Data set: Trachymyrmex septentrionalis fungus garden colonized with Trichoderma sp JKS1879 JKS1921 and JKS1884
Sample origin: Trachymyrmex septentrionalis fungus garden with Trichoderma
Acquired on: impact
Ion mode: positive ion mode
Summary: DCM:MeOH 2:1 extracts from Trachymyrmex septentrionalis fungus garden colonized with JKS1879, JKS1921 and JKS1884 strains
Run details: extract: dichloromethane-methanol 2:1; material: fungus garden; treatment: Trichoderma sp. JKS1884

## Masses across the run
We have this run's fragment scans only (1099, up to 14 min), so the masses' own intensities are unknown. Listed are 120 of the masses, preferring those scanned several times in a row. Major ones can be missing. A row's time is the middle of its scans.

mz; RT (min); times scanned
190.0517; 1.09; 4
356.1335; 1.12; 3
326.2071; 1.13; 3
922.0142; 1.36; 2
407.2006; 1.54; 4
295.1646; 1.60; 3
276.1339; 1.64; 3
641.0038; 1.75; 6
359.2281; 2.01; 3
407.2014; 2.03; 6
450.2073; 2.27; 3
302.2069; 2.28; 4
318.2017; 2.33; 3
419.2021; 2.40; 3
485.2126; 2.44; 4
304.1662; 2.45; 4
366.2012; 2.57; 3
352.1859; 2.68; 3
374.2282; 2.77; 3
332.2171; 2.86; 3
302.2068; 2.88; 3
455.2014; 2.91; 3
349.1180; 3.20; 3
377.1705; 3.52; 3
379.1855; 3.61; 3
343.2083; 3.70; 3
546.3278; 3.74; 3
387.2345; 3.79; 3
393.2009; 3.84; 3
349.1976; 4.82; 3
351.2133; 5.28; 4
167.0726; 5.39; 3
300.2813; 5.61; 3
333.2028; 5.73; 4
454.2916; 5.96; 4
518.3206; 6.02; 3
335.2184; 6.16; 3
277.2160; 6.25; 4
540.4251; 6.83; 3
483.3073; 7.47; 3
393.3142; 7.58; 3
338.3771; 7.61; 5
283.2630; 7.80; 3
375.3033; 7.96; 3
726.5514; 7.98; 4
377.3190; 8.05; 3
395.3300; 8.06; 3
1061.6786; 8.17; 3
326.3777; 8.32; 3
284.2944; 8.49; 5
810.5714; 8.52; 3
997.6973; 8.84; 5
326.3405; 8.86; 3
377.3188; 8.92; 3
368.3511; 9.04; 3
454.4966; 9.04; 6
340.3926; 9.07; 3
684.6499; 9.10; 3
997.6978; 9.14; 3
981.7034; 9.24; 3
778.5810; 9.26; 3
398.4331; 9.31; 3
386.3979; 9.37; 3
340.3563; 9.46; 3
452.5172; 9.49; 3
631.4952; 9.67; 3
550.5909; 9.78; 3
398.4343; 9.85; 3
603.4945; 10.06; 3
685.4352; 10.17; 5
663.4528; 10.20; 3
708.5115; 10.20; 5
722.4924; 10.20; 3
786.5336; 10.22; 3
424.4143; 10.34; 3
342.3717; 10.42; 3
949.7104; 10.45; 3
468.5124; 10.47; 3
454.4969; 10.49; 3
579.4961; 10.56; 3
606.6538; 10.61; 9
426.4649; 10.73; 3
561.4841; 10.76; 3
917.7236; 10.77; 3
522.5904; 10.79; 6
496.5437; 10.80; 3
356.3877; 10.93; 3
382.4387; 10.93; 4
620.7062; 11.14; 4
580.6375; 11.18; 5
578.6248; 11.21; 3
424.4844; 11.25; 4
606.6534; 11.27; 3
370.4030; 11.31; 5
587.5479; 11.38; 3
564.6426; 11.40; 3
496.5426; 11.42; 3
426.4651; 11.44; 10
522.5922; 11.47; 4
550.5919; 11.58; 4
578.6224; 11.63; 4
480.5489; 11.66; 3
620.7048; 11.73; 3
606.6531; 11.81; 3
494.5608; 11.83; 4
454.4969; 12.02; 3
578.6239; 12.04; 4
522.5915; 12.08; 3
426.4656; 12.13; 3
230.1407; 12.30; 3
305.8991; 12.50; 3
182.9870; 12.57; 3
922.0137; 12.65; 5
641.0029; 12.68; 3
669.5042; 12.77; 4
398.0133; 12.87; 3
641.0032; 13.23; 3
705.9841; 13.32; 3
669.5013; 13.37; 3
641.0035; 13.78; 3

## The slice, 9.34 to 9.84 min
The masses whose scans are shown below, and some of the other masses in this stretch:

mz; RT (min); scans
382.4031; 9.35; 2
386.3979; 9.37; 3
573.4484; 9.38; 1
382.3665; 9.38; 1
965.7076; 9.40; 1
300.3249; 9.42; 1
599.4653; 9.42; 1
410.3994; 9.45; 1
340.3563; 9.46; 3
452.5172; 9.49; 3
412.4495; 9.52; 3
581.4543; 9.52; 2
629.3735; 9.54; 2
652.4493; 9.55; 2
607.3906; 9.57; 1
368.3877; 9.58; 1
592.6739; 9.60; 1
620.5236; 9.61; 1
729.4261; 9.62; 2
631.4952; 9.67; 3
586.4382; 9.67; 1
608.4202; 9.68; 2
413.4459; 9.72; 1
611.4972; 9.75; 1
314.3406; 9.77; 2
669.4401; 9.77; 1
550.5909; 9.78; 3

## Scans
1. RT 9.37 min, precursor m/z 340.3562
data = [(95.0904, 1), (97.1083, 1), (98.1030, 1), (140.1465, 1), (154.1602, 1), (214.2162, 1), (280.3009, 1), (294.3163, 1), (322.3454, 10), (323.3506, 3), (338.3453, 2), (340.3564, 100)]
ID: Composition C22H46NO+; not identified further.

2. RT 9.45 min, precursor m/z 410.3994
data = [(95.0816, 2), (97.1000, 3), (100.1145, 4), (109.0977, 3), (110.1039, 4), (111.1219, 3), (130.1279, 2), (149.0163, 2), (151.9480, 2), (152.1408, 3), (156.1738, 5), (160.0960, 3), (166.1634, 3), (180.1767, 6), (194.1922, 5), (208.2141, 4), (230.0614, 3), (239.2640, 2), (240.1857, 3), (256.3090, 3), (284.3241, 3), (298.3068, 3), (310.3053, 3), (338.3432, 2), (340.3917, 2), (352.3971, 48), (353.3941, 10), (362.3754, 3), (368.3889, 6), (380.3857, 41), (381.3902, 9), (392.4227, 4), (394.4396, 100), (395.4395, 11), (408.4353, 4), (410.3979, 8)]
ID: Ion formula probably C26H52NO2+.

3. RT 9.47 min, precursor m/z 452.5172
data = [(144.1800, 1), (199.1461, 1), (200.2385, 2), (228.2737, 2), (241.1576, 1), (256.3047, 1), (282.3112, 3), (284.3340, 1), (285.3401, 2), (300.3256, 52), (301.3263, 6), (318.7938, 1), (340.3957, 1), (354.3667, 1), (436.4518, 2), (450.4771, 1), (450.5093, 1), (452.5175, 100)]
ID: Ion formula probably C31H66N+.

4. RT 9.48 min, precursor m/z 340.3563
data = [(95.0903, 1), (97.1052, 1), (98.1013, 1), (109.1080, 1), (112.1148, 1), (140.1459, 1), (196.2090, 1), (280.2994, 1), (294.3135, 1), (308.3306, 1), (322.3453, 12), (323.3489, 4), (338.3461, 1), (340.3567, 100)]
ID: Ion formula probably C22H46NO+. This scan alone may not settle the call.

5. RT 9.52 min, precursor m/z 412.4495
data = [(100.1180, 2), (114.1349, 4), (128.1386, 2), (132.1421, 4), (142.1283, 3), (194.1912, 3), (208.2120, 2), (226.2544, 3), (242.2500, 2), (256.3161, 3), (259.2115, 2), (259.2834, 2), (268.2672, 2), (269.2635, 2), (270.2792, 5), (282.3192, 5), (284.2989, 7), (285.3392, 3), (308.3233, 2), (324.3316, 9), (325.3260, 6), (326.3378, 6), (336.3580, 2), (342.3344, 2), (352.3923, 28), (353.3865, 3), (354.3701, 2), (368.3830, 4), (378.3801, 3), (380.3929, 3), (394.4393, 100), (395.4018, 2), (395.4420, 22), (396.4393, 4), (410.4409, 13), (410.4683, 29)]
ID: Ion formula probably C27H58NO+. This scan alone may not settle the call.

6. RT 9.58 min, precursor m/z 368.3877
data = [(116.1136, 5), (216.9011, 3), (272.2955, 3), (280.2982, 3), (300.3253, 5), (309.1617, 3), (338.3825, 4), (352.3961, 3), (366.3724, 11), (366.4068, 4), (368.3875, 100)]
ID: Ion formula probably C24H50NO+.

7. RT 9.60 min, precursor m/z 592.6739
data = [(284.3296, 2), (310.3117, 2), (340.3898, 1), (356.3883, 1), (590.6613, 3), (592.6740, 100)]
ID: Ion formula probably C41H86N+. This scan alone may not settle the call.

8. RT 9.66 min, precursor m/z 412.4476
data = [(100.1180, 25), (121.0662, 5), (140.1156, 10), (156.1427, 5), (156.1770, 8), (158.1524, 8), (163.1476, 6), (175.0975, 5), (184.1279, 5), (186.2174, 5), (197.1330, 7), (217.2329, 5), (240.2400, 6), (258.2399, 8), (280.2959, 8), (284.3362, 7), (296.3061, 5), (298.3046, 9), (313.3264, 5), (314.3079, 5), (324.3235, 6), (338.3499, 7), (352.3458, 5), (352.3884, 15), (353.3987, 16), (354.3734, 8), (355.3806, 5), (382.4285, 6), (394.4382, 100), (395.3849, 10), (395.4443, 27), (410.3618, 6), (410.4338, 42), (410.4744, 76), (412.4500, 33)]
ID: Ion formula probably C27H58NO+. This scan alone may not settle the call.

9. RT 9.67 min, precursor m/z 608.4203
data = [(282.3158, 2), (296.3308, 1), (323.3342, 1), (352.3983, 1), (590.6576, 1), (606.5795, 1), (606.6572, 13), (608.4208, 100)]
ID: Ion formula probably C36H60NNaO3P+. Another ion of the same compound would help confirm this.

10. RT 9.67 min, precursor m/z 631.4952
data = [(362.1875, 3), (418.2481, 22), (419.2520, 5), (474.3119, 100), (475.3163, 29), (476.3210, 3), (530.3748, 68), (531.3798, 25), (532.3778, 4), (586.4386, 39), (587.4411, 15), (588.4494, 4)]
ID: Ion formula probably C37H68NaO6+. This scan alone may not settle the call. Much of the strong signal is not assigned to this ion.

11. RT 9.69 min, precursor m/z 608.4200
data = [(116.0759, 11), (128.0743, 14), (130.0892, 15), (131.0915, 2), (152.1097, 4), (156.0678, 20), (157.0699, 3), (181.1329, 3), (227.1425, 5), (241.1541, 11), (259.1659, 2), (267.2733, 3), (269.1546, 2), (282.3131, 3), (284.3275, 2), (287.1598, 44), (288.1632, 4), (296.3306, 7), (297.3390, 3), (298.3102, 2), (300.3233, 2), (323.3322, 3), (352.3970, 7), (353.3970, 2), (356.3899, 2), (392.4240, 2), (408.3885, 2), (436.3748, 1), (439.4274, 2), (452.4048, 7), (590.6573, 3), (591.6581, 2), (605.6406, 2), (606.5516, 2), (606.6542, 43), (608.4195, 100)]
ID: C36H60NNaO3P+; most likely C36H60NO3P as [M+Na]+. No structure assigned. Confidence 0.75. Likely class: Benzene and substituted derivatives. Another ion of the same compound would help confirm this.
Annotated peaks: m/z 296.3306 C20H42N+; m/z 352.3970 C24H50N+; m/z 608.4195 C36H60NNaO3P+ precursor

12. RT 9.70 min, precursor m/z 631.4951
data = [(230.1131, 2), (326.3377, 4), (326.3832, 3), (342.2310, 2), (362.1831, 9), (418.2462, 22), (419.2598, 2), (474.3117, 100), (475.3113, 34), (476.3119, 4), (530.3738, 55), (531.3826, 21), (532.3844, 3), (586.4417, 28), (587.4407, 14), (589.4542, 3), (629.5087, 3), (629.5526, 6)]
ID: Ion formula probably C37H68NaO6+. This scan alone may not settle the call. Much of the strong signal is not assigned to this ion.

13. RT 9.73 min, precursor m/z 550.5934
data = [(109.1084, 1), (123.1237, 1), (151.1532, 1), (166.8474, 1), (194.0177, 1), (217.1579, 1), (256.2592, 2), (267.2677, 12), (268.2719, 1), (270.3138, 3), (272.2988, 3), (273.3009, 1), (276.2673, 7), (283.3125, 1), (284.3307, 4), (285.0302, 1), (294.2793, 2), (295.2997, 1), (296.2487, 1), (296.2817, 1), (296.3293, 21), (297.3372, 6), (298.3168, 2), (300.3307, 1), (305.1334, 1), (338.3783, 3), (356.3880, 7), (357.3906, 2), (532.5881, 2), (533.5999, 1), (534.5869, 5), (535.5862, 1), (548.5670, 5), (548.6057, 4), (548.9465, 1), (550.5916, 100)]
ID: Ion formula probably C37H76NO+. This scan alone may not settle the call.

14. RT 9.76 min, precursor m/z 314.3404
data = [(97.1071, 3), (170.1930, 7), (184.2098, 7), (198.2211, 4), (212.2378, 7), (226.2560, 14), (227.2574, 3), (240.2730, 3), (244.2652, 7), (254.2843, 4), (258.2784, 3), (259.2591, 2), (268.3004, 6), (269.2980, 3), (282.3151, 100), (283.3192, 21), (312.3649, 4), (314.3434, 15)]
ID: Precursor loses CH4O to 282.3151. Formula candidates: C20H44NO+, score 0.53. Top candidate: [M+H]+ of C20H43NO. Assuming C20H44NO+: fragments: 282.3151 C19H40N+, 268.3004 C18H38N+, 244.2652 C15H34NO+, 226.2560 C15H32N+, 212.2378 C14H30N+.

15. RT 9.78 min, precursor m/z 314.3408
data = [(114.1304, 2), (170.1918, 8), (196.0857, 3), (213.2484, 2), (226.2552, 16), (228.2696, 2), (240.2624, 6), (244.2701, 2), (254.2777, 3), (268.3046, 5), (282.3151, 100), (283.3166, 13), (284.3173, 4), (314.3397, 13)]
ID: Precursor loses CH4O to 282.3151. Formula candidates: C20H44NO+, score 0.64. Top candidate: [M+H]+ of C20H43NO. Assuming C20H44NO+: assigned ions: 282.3151 C19H40N+, 226.2552 C15H32N+, 170.1918 C11H24N+.

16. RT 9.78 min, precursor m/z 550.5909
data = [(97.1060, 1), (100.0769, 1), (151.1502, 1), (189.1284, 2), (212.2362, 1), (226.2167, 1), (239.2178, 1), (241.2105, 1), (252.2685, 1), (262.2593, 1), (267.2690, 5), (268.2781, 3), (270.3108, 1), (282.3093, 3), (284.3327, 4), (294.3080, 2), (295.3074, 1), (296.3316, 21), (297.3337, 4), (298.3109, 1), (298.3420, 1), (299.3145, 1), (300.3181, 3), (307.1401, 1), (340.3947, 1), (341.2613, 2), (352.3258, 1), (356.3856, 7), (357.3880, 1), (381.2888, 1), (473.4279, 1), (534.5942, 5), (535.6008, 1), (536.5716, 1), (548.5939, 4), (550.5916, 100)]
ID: Ion formula probably C37H76NO+. Confidence 0.63.
Annotated peaks: m/z 100.0769 C5H10NO+; m/z 151.1502 C11H19+; m/z 226.2167 C14H28NO+; m/z 252.2685 C17H34N+; m/z 267.2690 C18H35O+; m/z 284.3327 C19H42N+; m/z 296.3316 C20H42N+; m/z 298.3109 C19H40NO+; m/z 340.3947 C23H50N+; m/z 550.5916 C37H76NO+ precursor

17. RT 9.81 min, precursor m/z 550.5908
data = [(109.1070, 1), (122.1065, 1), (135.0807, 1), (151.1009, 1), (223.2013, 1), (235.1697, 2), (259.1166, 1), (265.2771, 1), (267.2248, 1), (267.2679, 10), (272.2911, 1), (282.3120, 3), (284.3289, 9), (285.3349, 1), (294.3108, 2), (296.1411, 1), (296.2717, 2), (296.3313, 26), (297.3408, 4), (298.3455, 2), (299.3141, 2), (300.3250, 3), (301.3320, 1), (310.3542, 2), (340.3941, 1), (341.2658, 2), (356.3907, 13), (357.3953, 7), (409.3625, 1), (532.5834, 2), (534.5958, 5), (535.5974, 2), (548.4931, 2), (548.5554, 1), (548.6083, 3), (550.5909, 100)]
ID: Ion formula probably C37H76NO+. This scan alone may not settle the call. Confidence 0.82.
Annotated peaks: m/z 267.2679 C18H35O+; m/z 296.3313 C20H42N+; m/z 340.3941 C23H50N+; m/z 356.3907 C23H50NO+; m/z 532.5834 C37H74N+; m/z 550.5909 C37H76NO+ precursor

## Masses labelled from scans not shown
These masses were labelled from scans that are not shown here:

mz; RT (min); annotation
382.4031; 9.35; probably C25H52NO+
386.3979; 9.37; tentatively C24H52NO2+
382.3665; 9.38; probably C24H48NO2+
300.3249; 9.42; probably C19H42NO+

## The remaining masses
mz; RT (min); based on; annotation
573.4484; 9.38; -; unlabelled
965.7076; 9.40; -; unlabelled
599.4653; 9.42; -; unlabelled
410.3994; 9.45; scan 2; tentatively C26H52NO2+
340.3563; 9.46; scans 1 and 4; probably C22H46NO+
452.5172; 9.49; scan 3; tentatively C31H66N+
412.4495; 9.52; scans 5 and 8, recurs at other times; tentatively C27H58NO+ (perhaps background, or a peak's tail)
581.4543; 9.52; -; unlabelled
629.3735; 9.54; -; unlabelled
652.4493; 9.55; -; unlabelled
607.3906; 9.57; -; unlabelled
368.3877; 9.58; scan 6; tentatively C24H50NO+
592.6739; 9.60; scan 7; tentatively C41H86N+
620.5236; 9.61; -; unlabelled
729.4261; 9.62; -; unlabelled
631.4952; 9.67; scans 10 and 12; tentatively C37H68NaO6+ (the spectrum may be mixed)
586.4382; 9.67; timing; probably [M+H]+ of the molecule that gives 608.4202 (C36H60NO3P)
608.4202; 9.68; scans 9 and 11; probably C36H60NO3P [M+Na]+
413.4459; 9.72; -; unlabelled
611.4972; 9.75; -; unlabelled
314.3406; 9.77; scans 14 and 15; unlabelled
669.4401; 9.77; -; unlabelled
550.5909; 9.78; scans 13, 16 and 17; tentatively C37H76NO+

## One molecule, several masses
- At 9.68 min, 2 masses probably come from one molecule, C36H60NO3P: 608.4202 [M+Na]+ and 586.4382 [M+H]+.